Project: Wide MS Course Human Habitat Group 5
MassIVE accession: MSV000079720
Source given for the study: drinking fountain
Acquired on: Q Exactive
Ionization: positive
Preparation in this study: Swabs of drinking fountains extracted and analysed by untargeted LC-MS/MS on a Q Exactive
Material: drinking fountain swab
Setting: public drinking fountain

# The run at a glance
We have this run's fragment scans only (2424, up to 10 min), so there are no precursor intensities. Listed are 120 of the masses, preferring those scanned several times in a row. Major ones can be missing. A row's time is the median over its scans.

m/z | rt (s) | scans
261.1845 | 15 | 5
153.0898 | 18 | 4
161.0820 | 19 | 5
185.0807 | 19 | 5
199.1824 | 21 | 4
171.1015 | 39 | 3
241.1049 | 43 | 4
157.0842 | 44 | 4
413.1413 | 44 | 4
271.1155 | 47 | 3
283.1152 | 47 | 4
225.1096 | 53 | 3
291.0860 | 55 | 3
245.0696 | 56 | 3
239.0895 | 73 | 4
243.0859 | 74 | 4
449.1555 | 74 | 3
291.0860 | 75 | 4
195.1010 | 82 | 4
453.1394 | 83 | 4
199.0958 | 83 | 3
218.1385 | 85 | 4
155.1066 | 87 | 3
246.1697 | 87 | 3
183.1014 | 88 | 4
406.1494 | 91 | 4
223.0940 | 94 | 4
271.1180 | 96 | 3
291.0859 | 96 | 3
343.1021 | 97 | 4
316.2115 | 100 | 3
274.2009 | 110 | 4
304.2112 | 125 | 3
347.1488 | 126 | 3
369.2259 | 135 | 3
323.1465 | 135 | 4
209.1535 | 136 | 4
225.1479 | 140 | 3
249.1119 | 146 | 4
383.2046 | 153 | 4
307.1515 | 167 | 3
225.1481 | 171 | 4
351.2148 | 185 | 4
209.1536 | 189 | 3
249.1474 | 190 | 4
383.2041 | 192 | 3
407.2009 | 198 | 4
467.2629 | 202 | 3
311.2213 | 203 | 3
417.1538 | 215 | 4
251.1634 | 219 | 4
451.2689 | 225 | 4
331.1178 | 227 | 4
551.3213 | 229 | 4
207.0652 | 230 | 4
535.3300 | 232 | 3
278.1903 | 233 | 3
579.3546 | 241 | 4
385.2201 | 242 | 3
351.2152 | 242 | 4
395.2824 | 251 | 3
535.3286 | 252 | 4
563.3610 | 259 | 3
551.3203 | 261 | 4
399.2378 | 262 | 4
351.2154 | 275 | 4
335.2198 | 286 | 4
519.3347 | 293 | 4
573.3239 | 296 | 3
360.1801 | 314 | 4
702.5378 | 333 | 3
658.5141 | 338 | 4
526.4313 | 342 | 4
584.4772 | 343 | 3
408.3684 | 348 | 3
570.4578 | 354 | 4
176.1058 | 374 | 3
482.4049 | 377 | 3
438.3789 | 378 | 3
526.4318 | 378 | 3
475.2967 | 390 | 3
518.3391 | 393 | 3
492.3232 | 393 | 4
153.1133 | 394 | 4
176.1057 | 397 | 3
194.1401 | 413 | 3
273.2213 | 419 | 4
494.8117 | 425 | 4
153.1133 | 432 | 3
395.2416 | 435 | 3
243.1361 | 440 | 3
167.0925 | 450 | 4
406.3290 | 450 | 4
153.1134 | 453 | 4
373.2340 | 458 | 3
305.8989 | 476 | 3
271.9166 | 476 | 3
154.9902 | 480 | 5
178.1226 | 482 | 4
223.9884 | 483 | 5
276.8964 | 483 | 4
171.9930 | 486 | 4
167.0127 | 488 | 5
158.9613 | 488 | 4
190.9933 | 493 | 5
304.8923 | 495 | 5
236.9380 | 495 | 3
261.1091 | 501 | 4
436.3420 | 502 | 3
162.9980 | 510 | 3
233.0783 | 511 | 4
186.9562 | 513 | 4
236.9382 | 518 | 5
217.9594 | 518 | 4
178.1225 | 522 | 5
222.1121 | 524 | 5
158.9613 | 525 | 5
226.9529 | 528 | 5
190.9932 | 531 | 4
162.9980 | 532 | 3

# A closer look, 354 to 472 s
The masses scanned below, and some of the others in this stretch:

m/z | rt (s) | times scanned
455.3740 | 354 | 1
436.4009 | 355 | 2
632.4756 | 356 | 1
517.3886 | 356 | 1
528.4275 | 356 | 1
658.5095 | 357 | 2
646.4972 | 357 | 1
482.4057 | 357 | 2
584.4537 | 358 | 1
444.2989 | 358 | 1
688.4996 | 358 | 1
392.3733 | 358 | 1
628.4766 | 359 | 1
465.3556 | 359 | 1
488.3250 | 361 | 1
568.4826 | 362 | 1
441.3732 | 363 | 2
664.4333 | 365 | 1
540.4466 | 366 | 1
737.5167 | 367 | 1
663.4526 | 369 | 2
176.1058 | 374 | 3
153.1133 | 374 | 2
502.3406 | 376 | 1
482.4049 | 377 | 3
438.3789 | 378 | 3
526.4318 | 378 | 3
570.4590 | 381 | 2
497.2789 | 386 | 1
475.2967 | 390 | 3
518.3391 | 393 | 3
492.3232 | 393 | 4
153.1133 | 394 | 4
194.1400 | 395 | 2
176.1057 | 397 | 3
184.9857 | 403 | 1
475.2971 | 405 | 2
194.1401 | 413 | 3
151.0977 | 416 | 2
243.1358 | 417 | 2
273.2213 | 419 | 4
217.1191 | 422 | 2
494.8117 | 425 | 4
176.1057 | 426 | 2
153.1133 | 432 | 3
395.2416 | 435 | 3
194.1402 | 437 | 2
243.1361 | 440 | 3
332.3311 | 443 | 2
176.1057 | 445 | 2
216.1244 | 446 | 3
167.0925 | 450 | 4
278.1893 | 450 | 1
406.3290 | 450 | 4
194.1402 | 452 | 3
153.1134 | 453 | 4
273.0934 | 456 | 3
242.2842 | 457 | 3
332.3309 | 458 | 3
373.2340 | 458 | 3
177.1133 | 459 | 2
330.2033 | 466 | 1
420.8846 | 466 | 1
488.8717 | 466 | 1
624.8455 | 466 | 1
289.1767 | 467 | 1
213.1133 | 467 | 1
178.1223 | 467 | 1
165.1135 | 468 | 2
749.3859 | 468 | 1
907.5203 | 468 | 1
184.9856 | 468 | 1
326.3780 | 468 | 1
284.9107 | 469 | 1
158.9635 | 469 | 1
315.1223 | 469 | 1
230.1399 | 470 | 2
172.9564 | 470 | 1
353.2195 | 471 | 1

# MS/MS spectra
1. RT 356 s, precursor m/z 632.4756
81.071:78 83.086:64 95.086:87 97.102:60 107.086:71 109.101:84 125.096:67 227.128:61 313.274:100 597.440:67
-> The ion is C34H66NO9+. A better scan would help confirm this.
Peak formulas, by exact mass: 81.071 C6H9+ | 83.086 C6H11+ | 95.086 C7H11+ | 97.102 C7H13+ | 107.086 C8H11+ | 109.101 C8H13+ | 227.128 C12H19O4+ | 313.274 C19H37O3+ | 597.440 C34H61O8+ (H2O + NH3 lost)

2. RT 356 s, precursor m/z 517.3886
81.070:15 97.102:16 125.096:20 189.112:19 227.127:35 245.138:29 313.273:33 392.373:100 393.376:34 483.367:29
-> By mass alone: 97.102 C7H13+, 81.070 C6H9+.

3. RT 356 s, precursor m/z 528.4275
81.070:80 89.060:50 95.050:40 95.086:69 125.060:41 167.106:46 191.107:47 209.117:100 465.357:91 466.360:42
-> By mass alone: 95.086 C7H11+, 95.050 C6H7O+, 89.060 C4H9O2+, 81.070 C6H9+. Often a marker: 89.060 (polyethylene glycol unit); isomers are possible. Tentative formulas, best first: C30H58NO6+, score 0.34.

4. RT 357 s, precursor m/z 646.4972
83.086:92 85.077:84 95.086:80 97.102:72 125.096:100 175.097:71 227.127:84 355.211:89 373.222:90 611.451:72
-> By mass alone: 97.102 C7H13+, 95.086 C7H11+, 85.077 C4H9N2+, 83.086 C6H11+.

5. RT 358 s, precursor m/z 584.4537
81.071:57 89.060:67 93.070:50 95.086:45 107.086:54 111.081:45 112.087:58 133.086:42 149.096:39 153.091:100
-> Tentative composition C33H62NO7+. A better scan would help confirm this.
Peak formulas, by exact mass: 81.071 C6H9+ | 93.070 C7H9+ | 95.086 C7H11+ | 107.086 C8H11+ | 111.081 C7H11O+

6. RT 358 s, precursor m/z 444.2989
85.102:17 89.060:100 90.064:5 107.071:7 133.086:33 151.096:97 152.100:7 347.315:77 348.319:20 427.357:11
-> Likely 2-[2-(2-tetradecoxyethoxy)ethoxy]ethyl hydrogen sulfate, CCCCCCCCCCCCCCOCCOCCOCCOS(=O)(=O)O or a close isomer (C20H42O7S, [M+NH4]+). Class: Organic sulfuric acids and derivatives.
Peak formulas, by exact mass: 85.102 C6H13+ | 89.060 C4H9O2+ | 107.071 C4H11O3+ | 151.096 C6H15O4+ | 347.315 C20H43O4+ (H3NO3S lost)

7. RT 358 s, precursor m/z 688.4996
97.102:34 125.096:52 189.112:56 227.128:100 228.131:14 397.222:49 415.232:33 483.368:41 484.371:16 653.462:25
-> Tentative composition C37H70NO10+.
Peak formulas, by exact mass: 97.102 C7H13+ | 189.112 C9H17O4+ | 227.128 C12H19O4+ | 415.232 C21H35O8+ | 483.368 C28H51O6+ | 653.462 C37H65O9+ (H2O + NH3 lost)

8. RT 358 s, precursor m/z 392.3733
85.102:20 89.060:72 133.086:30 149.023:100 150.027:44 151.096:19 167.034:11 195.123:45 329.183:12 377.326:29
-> Tentative composition C22H50NO4+.

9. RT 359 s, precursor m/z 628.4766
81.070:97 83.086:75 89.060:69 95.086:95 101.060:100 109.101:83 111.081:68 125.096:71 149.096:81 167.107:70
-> Tentative composition C35H66NO8+. Another ion of the same compound would help confirm this.
Peak formulas, by exact mass: 81.070 C6H9+ | 83.086 C6H11+ | 95.086 C7H11+ | 101.060 C5H9O2+ | 109.101 C8H13+ | 111.081 C7H11O+ | 167.107 C10H15O2+

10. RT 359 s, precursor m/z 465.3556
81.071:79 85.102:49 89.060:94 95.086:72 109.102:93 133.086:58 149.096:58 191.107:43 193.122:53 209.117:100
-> By mass alone: 109.102 C8H13+, 95.086 C7H11+, 89.060 C4H9O2+, 85.102 C6H13+, 81.071 C6H9+. Often a marker: 89.060 (polyethylene glycol unit); isomers are possible.

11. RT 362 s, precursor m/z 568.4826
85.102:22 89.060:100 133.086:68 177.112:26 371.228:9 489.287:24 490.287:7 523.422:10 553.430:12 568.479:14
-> Tentative composition C30H66NO8+.
Ranked candidates for C30H62O8 [M+NH4]+: CCCCCCCCCCCCCCCCOCCOCCOCCOCCOCCOCCOCCO 0.29 | other 0.71
Peak formulas, by exact mass: 85.102 C6H13+ | 523.422 C28H59O8+ (C2H7N lost) | 568.479 precursor

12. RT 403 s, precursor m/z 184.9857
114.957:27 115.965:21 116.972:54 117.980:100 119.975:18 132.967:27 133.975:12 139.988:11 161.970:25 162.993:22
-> Reads as inorganic or metal-containing ion.

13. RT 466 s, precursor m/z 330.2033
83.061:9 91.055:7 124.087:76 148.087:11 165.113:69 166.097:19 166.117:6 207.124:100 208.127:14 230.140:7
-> By mass alone: 91.055 C7H7+, 83.061 C4H7N2+.

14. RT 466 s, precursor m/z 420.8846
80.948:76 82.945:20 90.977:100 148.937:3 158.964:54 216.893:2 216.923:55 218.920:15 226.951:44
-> Reads as inorganic or metal-containing ion.

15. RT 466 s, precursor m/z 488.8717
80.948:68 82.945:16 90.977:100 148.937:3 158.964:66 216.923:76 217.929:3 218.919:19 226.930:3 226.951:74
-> Reads as inorganic or metal-containing ion.

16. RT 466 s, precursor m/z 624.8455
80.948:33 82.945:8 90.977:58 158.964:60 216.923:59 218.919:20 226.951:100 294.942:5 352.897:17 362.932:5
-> Reads as inorganic or metal-containing ion.

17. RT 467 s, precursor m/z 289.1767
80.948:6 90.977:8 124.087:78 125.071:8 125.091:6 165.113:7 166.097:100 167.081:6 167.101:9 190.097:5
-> Unknown.

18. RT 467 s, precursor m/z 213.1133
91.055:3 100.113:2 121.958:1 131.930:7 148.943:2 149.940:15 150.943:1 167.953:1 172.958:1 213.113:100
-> Reads as inorganic or metal-containing ion.

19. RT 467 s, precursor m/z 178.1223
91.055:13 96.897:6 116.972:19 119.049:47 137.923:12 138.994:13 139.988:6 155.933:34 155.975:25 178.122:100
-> Tentative composition C11H16NO+.

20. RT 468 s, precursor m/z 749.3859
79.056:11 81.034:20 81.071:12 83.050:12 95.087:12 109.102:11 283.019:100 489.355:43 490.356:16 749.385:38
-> A weak lead: PI O-25:2;O2, C34H63O14P, [M+Na]+.
Peak formulas, by exact mass: 81.034 C5H5O+ | 283.019 C6H13NaO9P+ | 749.385 precursor

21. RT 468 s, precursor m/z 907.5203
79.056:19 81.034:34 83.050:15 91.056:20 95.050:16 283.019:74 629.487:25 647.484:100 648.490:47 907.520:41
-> By mass alone: 81.034 C5H5O+.

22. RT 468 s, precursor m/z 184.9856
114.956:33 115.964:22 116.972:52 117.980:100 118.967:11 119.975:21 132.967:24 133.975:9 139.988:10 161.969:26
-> Reads as inorganic or metal-containing ion.

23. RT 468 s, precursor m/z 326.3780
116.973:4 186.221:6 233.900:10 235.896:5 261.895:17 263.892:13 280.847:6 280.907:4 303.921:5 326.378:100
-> Tentative composition C22H48N+. A better scan would help confirm this.

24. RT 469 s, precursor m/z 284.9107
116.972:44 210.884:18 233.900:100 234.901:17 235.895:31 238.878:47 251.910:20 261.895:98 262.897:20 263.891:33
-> Reads as inorganic or metal-containing ion.

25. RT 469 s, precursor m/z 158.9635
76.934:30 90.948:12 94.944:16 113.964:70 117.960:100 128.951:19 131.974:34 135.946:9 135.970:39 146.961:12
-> Reads as salt cluster ion.

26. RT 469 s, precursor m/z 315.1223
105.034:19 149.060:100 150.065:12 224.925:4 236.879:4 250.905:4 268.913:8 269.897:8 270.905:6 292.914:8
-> Likely Diethylene glycol dibenzoate, O=C(OCCOCCOC(=O)c1ccccc1)c1ccccc1 (C18H18O5, [M+H]+). Class: Benzene and substituted derivatives.
Ranked candidates for C18H18O5 [M+H]+: Diethylene glycol dibenzoate, O=C(OCCOCCOC(=O)c1ccccc1)c1ccccc1 0.84 | other 0.16
Peak formulas, by exact mass: 105.034 C7H5O+ benzoyl | 149.060 C9H9O2+

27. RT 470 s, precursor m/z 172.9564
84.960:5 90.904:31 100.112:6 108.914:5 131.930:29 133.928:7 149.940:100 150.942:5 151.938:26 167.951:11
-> Reads as inorganic or metal-containing ion.

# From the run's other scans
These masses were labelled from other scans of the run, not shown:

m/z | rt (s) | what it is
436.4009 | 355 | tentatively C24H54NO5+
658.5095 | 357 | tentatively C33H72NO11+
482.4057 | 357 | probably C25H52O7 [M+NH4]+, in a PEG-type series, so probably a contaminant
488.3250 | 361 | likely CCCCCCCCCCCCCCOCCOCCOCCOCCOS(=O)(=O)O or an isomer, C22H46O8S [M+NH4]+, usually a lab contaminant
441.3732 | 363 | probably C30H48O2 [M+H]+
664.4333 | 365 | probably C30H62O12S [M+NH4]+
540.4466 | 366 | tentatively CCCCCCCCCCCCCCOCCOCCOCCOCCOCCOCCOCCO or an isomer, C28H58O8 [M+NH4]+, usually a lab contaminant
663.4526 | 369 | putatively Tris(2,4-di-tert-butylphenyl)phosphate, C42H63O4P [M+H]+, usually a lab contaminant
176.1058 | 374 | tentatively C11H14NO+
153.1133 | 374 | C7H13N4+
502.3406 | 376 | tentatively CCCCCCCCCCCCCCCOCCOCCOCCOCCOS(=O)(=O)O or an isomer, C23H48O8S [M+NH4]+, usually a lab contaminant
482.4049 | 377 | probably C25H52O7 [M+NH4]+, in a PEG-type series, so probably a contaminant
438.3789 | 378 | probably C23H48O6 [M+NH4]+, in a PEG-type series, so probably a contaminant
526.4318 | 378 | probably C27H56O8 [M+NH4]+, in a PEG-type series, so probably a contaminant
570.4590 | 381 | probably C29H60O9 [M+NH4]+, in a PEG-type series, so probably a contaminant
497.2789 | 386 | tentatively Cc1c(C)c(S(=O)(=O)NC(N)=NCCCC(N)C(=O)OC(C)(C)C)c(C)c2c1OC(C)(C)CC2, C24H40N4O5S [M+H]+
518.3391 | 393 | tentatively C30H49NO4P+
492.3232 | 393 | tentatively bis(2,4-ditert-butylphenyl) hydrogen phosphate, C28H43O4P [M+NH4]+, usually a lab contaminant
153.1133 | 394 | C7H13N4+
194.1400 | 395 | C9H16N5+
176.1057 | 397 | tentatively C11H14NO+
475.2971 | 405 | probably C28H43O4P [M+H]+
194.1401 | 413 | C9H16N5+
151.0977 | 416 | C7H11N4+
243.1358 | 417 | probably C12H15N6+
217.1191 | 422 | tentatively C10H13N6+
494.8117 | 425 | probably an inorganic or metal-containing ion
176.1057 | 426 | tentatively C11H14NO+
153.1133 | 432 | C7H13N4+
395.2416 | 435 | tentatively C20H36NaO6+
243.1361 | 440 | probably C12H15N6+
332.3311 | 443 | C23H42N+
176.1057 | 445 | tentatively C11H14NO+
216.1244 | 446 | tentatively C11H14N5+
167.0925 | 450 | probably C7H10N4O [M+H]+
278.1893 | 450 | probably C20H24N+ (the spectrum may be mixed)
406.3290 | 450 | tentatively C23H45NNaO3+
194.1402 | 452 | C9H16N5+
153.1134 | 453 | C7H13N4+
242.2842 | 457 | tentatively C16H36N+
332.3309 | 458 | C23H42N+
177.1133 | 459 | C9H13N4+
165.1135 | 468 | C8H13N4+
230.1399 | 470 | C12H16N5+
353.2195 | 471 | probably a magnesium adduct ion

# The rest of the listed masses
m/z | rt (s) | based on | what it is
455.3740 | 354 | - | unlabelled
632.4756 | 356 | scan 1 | probably C34H66NO9+
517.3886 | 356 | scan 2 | unlabelled
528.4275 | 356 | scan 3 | unlabelled
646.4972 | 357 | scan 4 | unlabelled
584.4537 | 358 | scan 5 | tentatively C33H62NO7+
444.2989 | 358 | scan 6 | likely 2-[2-(2-tetradecoxyethoxy)ethoxy]ethyl hydrogen sulfate or an isomer, C20H42O7S [M+NH4]+, usually a lab contaminant
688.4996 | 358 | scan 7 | tentatively C37H70NO10+
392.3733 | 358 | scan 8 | tentatively C22H50NO4+
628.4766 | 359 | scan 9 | tentatively C35H66NO8+
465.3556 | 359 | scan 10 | unlabelled
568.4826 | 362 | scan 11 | tentatively C30H66NO8+
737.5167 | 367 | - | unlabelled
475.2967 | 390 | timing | probably [M+H]+ of the molecule that gives 492.3232 (C28H43O4P), usually a lab contaminant
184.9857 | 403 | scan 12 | probably an inorganic or metal-containing ion
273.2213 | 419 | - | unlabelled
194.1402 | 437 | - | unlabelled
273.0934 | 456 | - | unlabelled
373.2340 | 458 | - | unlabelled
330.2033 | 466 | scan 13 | unlabelled
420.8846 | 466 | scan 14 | probably an inorganic or metal-containing ion
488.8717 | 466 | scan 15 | probably an inorganic or metal-containing ion
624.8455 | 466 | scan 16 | probably an inorganic or metal-containing ion
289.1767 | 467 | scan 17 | unlabelled
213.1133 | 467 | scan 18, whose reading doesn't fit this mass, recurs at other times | unlabelled (perhaps background, or a peak's tail)
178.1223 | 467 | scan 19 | tentatively C11H16NO+
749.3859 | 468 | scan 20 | tentatively PI O-25:2;O2, C34H63O14P [M+Na]+
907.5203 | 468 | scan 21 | unlabelled
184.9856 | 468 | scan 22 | probably an inorganic or metal-containing ion
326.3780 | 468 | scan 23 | tentatively C22H48N+
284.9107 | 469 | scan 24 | probably an inorganic or metal-containing ion
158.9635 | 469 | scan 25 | probably a salt cluster ion
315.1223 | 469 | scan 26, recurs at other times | likely Diethylene glycol dibenzoate, C18H18O5 [M+H]+, usually a lab contaminant (perhaps background, or a peak's tail)
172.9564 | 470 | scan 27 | probably an inorganic or metal-containing ion

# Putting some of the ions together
- At 393 s, 2 masses probably come from one molecule, tentatively bis(2,4-ditert-butylphenyl) hydrogen phosphate (C28H43O4P), usually a lab contaminant: 492.3232 [M+NH4]+ and 475.2967 [M+H]+.